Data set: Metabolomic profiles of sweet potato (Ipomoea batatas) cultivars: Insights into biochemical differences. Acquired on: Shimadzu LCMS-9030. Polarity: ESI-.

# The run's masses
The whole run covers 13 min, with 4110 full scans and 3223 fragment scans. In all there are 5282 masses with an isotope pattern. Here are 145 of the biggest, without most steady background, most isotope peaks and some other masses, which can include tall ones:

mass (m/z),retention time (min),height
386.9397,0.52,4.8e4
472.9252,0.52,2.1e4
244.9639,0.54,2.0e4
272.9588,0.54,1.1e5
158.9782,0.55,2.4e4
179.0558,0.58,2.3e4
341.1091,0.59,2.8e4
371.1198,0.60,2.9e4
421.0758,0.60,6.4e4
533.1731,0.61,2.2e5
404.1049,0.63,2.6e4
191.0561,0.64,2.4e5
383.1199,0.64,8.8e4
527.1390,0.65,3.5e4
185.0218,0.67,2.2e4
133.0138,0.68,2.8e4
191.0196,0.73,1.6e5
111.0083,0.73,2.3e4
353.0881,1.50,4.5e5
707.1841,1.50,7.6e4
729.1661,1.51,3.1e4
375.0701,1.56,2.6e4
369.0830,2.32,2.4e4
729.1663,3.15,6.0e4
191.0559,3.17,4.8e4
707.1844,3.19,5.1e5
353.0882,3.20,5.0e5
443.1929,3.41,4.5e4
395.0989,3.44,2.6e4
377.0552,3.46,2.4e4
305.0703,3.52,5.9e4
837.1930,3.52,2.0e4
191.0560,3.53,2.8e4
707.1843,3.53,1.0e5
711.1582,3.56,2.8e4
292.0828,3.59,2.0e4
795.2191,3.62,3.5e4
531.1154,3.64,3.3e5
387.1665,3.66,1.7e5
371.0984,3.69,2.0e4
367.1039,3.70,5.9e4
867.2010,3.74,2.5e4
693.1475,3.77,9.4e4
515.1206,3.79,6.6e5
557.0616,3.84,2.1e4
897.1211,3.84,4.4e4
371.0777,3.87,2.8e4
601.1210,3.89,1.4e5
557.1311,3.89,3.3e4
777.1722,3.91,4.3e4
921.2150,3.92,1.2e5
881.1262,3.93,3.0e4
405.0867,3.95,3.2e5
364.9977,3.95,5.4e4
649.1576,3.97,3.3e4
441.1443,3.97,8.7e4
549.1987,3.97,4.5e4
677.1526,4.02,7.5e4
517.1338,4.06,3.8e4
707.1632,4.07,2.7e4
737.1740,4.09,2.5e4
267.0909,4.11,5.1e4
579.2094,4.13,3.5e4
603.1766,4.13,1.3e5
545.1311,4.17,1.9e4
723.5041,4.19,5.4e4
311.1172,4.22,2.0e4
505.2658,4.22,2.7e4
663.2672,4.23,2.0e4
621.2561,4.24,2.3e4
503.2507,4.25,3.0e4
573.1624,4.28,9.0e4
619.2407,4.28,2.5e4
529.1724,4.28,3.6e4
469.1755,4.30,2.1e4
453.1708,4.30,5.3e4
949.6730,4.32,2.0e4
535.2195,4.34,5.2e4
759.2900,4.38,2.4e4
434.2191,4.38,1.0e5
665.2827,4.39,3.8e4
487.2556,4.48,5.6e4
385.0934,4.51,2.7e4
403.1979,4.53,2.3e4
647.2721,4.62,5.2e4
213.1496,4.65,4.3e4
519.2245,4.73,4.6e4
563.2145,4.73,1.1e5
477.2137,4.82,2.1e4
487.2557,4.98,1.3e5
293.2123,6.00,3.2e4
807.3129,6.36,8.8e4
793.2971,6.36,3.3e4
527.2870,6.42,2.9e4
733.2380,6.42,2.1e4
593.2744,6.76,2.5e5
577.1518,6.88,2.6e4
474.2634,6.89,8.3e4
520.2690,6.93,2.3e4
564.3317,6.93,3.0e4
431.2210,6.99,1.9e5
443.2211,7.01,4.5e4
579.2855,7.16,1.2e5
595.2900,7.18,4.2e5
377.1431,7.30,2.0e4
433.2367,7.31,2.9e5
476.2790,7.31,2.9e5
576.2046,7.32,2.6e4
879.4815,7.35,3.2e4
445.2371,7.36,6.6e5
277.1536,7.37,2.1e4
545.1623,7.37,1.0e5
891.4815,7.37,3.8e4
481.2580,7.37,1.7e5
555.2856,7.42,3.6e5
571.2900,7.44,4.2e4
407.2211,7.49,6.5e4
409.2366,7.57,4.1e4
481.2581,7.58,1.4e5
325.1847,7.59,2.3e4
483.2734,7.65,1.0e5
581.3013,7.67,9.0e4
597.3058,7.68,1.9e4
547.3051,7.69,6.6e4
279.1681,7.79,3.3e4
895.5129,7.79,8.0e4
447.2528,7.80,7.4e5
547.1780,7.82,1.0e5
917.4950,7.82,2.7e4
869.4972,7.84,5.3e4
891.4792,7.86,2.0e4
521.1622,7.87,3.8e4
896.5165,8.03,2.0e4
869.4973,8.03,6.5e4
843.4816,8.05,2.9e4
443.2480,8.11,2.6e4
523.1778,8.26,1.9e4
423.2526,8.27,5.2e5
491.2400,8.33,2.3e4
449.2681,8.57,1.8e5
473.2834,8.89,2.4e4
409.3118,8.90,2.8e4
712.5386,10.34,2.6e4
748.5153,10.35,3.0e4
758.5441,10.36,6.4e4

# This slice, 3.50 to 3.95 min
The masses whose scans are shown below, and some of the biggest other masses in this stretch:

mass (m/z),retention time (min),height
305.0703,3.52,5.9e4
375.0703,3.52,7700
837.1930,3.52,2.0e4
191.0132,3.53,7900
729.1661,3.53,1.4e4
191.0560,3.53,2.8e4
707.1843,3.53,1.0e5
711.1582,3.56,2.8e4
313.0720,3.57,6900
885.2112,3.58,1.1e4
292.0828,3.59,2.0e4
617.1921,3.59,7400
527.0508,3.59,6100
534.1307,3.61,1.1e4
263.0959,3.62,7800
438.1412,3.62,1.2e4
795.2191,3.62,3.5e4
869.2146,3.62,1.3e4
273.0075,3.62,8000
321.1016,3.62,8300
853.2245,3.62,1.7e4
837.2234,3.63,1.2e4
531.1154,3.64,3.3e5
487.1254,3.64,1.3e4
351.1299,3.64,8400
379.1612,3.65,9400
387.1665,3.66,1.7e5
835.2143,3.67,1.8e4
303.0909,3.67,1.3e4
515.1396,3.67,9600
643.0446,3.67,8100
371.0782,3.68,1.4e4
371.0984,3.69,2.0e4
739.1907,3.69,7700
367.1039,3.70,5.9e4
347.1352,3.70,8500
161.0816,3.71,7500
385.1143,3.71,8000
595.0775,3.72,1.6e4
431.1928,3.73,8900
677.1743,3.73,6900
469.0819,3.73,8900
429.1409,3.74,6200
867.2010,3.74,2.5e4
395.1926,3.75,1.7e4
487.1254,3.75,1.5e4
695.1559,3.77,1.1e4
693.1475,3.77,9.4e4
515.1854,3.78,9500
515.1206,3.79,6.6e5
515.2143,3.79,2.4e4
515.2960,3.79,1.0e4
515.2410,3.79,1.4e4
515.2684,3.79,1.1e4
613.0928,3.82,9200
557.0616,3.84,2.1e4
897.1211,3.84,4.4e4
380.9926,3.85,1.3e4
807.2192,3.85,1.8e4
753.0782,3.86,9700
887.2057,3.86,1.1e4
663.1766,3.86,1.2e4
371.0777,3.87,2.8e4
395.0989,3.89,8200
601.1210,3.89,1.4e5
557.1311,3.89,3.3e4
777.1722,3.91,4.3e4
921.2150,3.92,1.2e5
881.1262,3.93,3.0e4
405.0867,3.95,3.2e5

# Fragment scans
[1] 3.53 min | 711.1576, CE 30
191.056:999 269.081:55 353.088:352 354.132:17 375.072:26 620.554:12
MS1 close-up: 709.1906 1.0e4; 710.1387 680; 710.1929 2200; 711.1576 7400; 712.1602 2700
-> Ion C34H31O17-, likely [M-H]- of C34H32O17; structure open.
Peaks:
  m/z 353.088 C16H17O9-
  m/z 269.081 C16H13O4-
  m/z 191.056 C7H11O6-

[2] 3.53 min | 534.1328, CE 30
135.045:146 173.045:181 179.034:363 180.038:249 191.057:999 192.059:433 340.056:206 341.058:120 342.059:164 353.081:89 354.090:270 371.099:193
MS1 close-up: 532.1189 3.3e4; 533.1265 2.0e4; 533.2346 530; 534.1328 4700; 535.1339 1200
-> Ion C25H25O13-, likely [M-H]- of C25H26O13; structure open. Class: Organooxygen compounds. What was isolated is the M+1 isotope of that ion.

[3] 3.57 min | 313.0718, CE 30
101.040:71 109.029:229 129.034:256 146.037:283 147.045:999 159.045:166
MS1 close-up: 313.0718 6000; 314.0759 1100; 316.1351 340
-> The ion is C17H13O6-.
Peaks:
  m/z 159.045 C10H7O2-
  m/z 147.045 C9H7O2-
  m/z 146.037 C9H6O2-•
  m/z 129.034 C9H5O-
  m/z 109.029 C6H5O2-
  m/z 101.040 C8H5-

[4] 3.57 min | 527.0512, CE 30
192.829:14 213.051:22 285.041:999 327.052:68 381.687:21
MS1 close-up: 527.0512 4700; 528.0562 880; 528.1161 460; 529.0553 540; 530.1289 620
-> Tentatively Luteolin 7-sulfate-3'-glucoside, O=c1cc(-c2ccc(O)c(OC3OC(CO)C(O)C(O)C3O)c2)oc2cc(OS(=O)(=O)O)cc(O)c12 or a related isomer (C21H20O14S, [M-H]-).
Peaks:
  m/z 285.041 C15H9O6-
Structure candidates for C21H20O14S [M-H]-, most likely first:
  Luteolin 7-sulfate-3'-glucoside, O=c1cc(-c2ccc(O)c(OC3OC(CO)C(O)C(O)C3O)c2)oc2cc(OS(=O)(=O)O)cc(O)c12 28%
  something else 72%

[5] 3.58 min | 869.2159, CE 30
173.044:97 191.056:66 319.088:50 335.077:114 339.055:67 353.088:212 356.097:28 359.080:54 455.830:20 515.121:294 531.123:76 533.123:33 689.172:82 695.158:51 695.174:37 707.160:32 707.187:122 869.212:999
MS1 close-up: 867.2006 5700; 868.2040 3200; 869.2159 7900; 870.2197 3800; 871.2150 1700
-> Ion C41H41O21-, likely [M-H]- of C41H42O21; structure open.
Peaks:
  m/z 869.212 precursor
  m/z 707.160 C35H31O16-
  m/z 695.174 C38H31O13-
  m/z 695.158 C34H31O16-
  m/z 689.172 C32H33O17-
  m/z 533.123 C32H21O8-
  m/z 515.121 C25H23O12-
  m/z 353.088 C16H17O9-
  m/z 339.055 C11H15O12-
  m/z 335.077 C16H15O8-
  m/z 319.088 C9H19O12-
  m/z 191.056 C7H11O6-

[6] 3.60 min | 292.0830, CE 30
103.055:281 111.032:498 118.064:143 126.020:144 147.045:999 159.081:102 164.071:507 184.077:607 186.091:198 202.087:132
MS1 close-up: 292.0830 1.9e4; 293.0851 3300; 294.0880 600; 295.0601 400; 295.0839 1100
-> Ion C14H14NO6-, likely [M-H]- of C14H15NO6; structure open. Class: Carboxylic acids and derivatives.
Peaks:
  m/z 202.087 C12H12NO2- (loss of C2H2O4)
  m/z 186.091 C12H12NO-
  m/z 184.077 C12H10NO-
  m/z 164.071 C9H10NO2-
  m/z 159.081 C11H11O-
  m/z 147.045 C9H7O2-
  m/z 126.020 C5H4NO3-
  m/z 111.032 C5H5NO2-•
  m/z 103.055 C8H7-
Structure candidates for C14H15NO6 [M-H]-, most likely first:
  O=C(CCC(=O)C(=O)O)NC(Cc1ccccc1)C(=O)O (in silico) 19%
  O=C(O)CCC(=O)C(=O)NC(Cc1ccccc1)C(=O)O (in silico) 4%
  something else 77%

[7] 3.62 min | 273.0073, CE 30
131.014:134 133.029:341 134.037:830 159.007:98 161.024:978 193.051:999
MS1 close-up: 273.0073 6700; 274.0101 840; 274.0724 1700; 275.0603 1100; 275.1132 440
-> Tentatively methyl 3-(4-hydroxy-3-sulfooxyphenyl)prop-2-enoate, COC(=O)C=Cc1ccc(O)c(OS(=O)(=O)O)c1 or a related isomer (C10H10O7S, [M-H]-). Class: Cinnamic acids and derivatives.
Peaks:
  m/z 193.051 C10H9O4- (loss of SO3)
  m/z 161.024 C9H5O3-
  m/z 134.037 C8H6O2-•
  m/z 133.029 C8H5O2-
Structure candidates for C10H10O7S [M-H]-, most likely first:
  methyl 3-(4-hydroxy-3-sulfooxyphenyl)prop-2-enoate, COC(=O)C=Cc1ccc(O)c(OS(=O)(=O)O)c1 8%
  methyl 3-(3-hydroxy-4-sulfooxyphenyl)prop-2-enoate, COC(=O)C=Cc1ccc(OS(=O)(=O)O)c(O)c1 6%
  something else 86%

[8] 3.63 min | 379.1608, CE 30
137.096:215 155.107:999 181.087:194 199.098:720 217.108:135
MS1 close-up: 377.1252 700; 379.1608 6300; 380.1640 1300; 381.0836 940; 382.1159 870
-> Ion C16H27O10-, likely [M-H]- of C16H28O10; structure open. Class: Fatty Acyls.
Peaks:
  m/z 217.108 C10H17O5-
  m/z 199.098 C10H15O4-
  m/z 181.087 C10H13O3-
  m/z 155.107 C9H15O2-

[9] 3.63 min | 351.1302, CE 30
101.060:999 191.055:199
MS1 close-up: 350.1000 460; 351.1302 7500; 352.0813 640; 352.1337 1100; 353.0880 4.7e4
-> Ion formula probably C14H23O10-. This scan alone may not settle the call.
Peaks:
  m/z 191.055 C7H11O6-
  m/z 101.060 C5H9O2-

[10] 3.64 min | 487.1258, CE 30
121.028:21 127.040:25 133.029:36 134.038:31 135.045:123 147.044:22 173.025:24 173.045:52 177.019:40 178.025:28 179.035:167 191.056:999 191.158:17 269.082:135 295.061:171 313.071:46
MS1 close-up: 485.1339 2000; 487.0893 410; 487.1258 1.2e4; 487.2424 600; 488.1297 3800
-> The ion is C24H23O11-. Possibly formed in the source.
Peaks:
  m/z 313.071 C17H13O6-
  m/z 295.061 C17H11O5-
  m/z 269.082 C16H13O4-
  m/z 191.056 C7H11O6-
  m/z 179.035 C9H7O4-
  m/z 173.045 C7H9O5-
  m/z 135.045 C8H7O2-

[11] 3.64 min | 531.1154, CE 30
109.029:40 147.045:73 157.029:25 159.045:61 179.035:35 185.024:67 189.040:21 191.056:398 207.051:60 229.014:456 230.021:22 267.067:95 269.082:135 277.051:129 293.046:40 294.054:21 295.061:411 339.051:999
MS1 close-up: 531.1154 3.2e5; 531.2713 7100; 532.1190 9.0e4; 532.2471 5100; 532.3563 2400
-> The ion is C25H23O13-.
Peaks:
  m/z 339.051 C18H11O7-
  m/z 295.061 C17H11O5-
  m/z 293.046 C17H9O5-
  m/z 277.051 C17H9O4-
  m/z 269.082 C16H13O4-
  m/z 267.067 C16H11O4-
  m/z 207.051 C7H11O7-
  m/z 191.056 C7H11O6-
  m/z 159.045 C10H7O2-
  m/z 147.045 C9H7O2-

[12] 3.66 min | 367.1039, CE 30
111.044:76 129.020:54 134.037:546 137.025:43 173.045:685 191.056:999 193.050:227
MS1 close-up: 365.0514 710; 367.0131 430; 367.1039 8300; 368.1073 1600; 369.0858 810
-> The ion is C17H19O9-. Class: Organooxygen compounds.
Peaks:
  m/z 193.050 C10H9O4-
  m/z 191.056 C7H11O6-
  m/z 173.045 C7H9O5-
  m/z 137.025 C7H5O3-
  m/z 134.037 C8H6O2-•
  m/z 129.020 C5H5O4-
  m/z 111.044 C6H7O2-

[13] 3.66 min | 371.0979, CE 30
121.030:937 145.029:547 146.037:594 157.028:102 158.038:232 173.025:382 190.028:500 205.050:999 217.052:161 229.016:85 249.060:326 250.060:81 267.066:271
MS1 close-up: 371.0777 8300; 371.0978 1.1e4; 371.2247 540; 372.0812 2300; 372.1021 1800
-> Ion formula probably C16H19O10-.
Peaks:
  m/z 249.060 C9H13O8-
  m/z 205.050 C11H9O4-
  m/z 190.028 C10H6O4-•
  m/z 158.038 C10H6O2-•
  m/z 146.037 C9H6O2-•
  m/z 145.029 C9H5O2-

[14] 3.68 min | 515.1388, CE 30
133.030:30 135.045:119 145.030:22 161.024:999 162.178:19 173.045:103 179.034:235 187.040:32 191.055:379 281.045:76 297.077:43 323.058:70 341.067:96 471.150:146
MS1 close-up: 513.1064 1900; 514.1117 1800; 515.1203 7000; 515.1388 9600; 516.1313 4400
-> Ion formula probably C22H27O14-. This scan alone may not settle the call.
Peaks:
  m/z 471.150 C21H27O12- (loss of CO2)
  m/z 281.045 C16H9O5-
  m/z 191.055 C7H11O6-
  m/z 179.034 C9H7O4-
  m/z 173.045 C7H9O5-
  m/z 161.024 C9H5O3-
  m/z 135.045 C8H7O2-

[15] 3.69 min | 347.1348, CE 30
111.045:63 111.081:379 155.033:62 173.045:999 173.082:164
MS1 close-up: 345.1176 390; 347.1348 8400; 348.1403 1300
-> The ion is C15H23O9-.
Peaks:
  m/z 173.082 C8H13O4-
  m/z 173.045 C7H9O5-
  m/z 111.081 C7H11O-
  m/z 111.045 C6H7O2-

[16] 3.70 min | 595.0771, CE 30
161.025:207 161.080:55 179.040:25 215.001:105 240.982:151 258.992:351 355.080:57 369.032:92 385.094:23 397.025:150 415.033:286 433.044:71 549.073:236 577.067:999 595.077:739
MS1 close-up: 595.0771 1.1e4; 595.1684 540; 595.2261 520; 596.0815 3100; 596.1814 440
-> The ion is C25H23O15S-. Class: Organooxygen compounds.
Peaks:
  m/z 595.077 precursor
  m/z 577.067 C25H21O14S- (loss of H2O)
  m/z 433.044 C16H17O12S-
  m/z 415.033 C16H15O11S-
  m/z 397.025 C12H13O15-
  m/z 369.032 C11H13O14-
  m/z 258.992 C9H7O7S-
  m/z 240.982 C9H5O6S-
  m/z 215.001 C8H7O5S-
  m/z 161.025 C9H5O3-

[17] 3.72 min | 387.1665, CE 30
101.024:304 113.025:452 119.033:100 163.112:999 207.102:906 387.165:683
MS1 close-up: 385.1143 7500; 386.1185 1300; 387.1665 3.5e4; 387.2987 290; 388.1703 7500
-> Ion C18H27O9-, likely [M-H]- of C18H28O9; structure open. Class: Fatty Acyls.
Peaks:
  m/z 387.165 precursor
  m/z 207.102 C12H15O3-
  m/z 163.112 C11H15O-
  m/z 113.025 C5H5O3-
  m/z 101.024 C4H5O3-
Structure candidates for C18H28O9 [M-H]-, most likely first:
  12:4+3O fatty acyl hexoside, O=C(O)CC1CCC(=O)C1CC=CCCOC1OC(CO)C(O)C(O)C1O 7%
  beta-Glucopyranosyl-11-hydroxyjasmonic acid, CC(C=CCC1C(=O)CCC1CC(=O)O)OC1OC(CO)C(O)C(O)C1O 5%
  CC=CC(CC1C(=O)CCC1CC(=O)O)OC1OC(CO)C(O)C(O)C1O 4%
  something else 84%

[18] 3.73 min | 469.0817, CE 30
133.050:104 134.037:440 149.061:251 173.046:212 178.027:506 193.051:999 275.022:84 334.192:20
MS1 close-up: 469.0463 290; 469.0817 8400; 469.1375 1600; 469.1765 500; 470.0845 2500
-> Candidate ion formulas, none certain: C20H21O11S- 0.76. If right, neutral C20H22O11S, [M-H]-. Under C20H21O11S-: peaks explained: 275.022 C10H11O7S-, 193.051 C10H9O4-, 173.046 C7H9O5-, 149.061 C9H9O2-, 133.050 C5H9O4-. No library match.

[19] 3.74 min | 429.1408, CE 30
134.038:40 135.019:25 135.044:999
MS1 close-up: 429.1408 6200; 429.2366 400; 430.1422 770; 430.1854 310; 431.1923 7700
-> Tentatively Bungeiside C, CC(=O)c1ccc(OC2OC(COC3OCC(O)C(O)C3O)C(O)C(O)C2O)cc1 or a related isomer (C19H26O11, [M-H]-).
Peaks:
  m/z 135.044 C8H7O2-
Structure candidates for C19H26O11 [M-H]-, most likely first:
  Bungeiside C, CC(=O)c1ccc(OC2OC(COC3OCC(O)C(O)C3O)C(O)C(O)C2O)cc1 8%
  CC(=O)c1ccc(OC2OC(COC3OCC(O)(CO)C3O)C(O)C(O)C2O)cc1 7%
  something else 85%

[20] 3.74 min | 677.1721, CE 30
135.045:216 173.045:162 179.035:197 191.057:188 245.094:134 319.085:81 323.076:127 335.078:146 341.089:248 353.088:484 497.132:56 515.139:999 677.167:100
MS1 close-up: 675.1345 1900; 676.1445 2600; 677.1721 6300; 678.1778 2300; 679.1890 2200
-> Ion C31H33O17-, likely [M-H]- of C31H34O17; structure open. Class: Organooxygen compounds.
Peaks:
  m/z 677.167 precursor
  m/z 515.139 C22H27O14-
  m/z 353.088 C16H17O9-
  m/z 323.076 C15H15O8-
  m/z 191.057 C7H11O6-
  m/z 179.035 C9H7O4-
  m/z 173.045 C7H9O5-
  m/z 135.045 C8H7O2-
Structure candidates for C31H34O17 [M-H]-, most likely first:
  O=C(C=Cc1ccc(O)c(O)c1)OC1CC(O)(C(=O)O)CC(O)C1OC(=O)C=Cc1ccc(OC2OC(CO)C(O)C(O)C2O)c(O)c1 16%
  O=C(C=Cc1ccc(OC2OC(CO)C(O)C(O)C2O)c(O)c1)OC1CC(OC(=O)C=Cc2ccc(O)c(O)c2)(C(=O)O)CC(O)C1O 4%
  something else 80%

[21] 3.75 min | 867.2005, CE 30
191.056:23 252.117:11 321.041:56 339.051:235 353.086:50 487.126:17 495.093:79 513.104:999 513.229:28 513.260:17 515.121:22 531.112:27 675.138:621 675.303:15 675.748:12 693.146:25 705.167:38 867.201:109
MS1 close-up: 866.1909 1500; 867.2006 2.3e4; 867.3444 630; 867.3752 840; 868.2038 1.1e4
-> Ion formula probably C41H39O21-.
Peaks:
  m/z 867.201 precursor
  m/z 675.138 C27H31O20-
  m/z 513.104 C25H21O12-
  m/z 495.093 C25H19O11-
  m/z 353.086 C16H17O9-
  m/z 339.051 C18H11O7-

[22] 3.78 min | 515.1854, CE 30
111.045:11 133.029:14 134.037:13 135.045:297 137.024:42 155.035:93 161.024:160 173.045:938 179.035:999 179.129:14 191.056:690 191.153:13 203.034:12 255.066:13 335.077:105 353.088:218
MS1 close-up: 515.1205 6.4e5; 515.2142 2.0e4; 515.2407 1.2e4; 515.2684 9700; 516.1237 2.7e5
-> Reads as multiply charged ion. Another ion of the same compound would help confirm this. The spectrum may be mixed.

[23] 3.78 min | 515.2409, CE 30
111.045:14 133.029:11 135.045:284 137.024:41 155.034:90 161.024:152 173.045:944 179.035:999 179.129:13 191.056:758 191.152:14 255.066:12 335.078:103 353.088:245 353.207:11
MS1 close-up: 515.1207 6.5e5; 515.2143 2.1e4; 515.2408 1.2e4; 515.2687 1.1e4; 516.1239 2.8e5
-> Candidate ion formulas, none certain: C27H35N2O8- 0.83. If right, neutral C27H36N2O8, [M-H]-. Under C27H35N2O8-: fragment formulas: 335.078 C16H15O8-, 191.056 C7H11O6-, 179.035 C9H7O4-, 173.045 C7H9O5-, 161.024 C9H5O3-, 155.034 C7H7O4-, 137.024 C7H5O3-, 135.045 C8H7O2-. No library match. The spectrum may be mixed.

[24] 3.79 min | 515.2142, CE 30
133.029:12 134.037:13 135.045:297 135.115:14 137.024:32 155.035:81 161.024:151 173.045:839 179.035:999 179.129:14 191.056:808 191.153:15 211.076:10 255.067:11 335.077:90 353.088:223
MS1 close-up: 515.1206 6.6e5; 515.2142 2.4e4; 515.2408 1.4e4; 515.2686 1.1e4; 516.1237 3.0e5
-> Candidate ion formulas, none certain: C24H35O12- 0.95. Under C24H35O12-: assigned product ions: 353.088 C16H17O9-, 191.056 C7H11O6-, 179.035 C9H7O4-, 173.045 C7H9O5-, 161.024 C9H5O3-, 155.035 C7H7O4-, 135.045 C8H7O2-. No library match. The spectrum may be mixed.

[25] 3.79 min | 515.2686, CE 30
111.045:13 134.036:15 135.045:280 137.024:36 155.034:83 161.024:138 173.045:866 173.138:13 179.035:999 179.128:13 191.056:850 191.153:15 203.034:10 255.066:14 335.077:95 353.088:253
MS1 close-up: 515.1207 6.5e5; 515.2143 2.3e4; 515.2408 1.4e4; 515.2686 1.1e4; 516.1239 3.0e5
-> Reads as multiply charged ion. Another ion of the same compound would help confirm this. The spectrum may be mixed.

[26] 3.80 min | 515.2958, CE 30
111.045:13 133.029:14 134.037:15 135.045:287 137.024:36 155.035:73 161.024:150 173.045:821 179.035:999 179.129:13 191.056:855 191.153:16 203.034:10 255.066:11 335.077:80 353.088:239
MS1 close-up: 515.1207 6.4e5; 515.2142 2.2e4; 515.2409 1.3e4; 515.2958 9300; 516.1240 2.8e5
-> Reads as multiply charged ion. Another ion of the same compound would help confirm this. The spectrum may be mixed.

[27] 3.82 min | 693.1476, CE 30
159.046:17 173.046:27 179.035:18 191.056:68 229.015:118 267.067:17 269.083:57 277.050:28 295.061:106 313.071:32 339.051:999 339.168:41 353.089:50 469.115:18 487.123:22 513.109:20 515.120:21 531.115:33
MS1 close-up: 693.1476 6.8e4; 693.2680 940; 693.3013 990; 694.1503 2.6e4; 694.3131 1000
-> Ion C34H29O16-, likely [M-H]- of C34H30O16; structure open.
Peaks:
  m/z 339.051 C18H11O7-
  m/z 295.061 C17H11O5-
  m/z 191.056 C7H11O6-

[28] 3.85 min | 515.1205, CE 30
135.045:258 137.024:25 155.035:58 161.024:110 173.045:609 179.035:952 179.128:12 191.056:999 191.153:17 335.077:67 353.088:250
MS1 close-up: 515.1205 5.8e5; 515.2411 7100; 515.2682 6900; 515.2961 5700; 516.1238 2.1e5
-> The ion is C25H23O12-. Possibly formed in the source.
Peaks:
  m/z 353.088 C16H17O9-
  m/z 335.077 C16H15O8-
  m/z 191.056 C7H11O6-
  m/z 179.035 C9H7O4-
  m/z 173.045 C7H9O5-
  m/z 161.024 C9H5O3-
  m/z 155.035 C7H7O4-
  m/z 135.045 C8H7O2-

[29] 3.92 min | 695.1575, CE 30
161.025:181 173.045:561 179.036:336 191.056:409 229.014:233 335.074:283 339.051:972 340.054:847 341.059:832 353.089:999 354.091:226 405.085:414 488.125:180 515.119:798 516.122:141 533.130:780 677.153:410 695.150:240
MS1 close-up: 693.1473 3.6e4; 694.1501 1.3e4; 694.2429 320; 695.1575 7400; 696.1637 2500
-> Ion formula probably C34H29O16-. What was isolated is the M+2 isotope of that ion.

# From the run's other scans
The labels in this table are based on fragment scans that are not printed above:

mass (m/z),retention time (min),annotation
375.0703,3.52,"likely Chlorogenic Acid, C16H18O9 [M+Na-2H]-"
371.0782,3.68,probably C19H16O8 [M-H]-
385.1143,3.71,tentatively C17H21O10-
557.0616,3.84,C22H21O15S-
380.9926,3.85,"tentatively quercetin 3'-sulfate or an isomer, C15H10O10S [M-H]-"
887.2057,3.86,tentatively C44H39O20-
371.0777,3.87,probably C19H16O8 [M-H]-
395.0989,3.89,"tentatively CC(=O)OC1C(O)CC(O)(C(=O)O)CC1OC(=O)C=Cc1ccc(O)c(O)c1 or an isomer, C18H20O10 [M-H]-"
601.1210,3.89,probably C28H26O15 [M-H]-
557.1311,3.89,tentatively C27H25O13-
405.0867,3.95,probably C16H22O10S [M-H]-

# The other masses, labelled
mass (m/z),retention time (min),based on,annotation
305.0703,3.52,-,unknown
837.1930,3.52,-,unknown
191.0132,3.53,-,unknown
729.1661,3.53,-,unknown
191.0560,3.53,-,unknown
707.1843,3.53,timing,probably [2M-H]- of the molecule that gives 375.0703 (likely Chlorogenic Acid)
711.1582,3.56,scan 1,probably C34H32O17 [M-H]-
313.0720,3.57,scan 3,C17H13O6-
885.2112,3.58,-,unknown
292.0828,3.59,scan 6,probably C14H15NO6 [M-H]-
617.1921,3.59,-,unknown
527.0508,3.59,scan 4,"tentatively Luteolin 7-sulfate-3'-glucoside or an isomer, C21H20O14S [M-H]-"
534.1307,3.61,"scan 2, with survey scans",probably an isotope peak of 533.1262
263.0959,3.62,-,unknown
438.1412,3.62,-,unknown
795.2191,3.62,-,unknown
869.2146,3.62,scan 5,probably C41H42O21 [M-H]-
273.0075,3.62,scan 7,"tentatively methyl 3-(4-hydroxy-3-sulfooxyphenyl)prop-2-enoate or an isomer, C10H10O7S [M-H]-"
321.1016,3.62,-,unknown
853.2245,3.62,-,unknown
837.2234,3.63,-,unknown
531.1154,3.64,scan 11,C25H23O13-
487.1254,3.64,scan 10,probably C24H23O11-
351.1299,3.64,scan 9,tentatively C14H23O10-
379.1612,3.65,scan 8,probably C16H28O10 [M-H]-
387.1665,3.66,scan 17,probably C18H28O9 [M-H]-
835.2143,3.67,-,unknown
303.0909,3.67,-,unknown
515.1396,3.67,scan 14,tentatively C22H27O14-
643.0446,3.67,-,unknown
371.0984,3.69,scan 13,tentatively C16H19O10-
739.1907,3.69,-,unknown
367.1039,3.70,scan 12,C17H19O9-
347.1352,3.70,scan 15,C15H23O9-
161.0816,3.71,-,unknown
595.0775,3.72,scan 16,C25H23O15S-
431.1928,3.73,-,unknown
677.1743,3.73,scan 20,probably C31H34O17 [M-H]-
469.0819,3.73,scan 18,unknown
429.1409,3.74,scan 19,"tentatively Bungeiside C or an isomer, C19H26O11 [M-H]-"
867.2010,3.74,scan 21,tentatively C41H39O21-
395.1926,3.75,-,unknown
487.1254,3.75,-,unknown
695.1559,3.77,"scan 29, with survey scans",probably an isotope peak of 693.1475
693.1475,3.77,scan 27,probably C34H30O16 [M-H]-
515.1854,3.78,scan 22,probably a multiply charged ion
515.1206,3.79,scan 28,C25H23O12-
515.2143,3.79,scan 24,unknown
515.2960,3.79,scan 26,probably a multiply charged ion
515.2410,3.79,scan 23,unknown
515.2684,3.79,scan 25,probably a multiply charged ion
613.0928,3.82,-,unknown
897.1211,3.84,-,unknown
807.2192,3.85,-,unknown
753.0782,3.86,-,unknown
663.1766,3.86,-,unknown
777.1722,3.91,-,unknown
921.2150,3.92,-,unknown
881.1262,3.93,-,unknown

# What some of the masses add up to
- At 3.52 min, 2 masses probably come from one molecule, likely Chlorogenic Acid (C16H18O9): 375.0703 [M+Na-2H]- and 707.1843 [2M-H]-.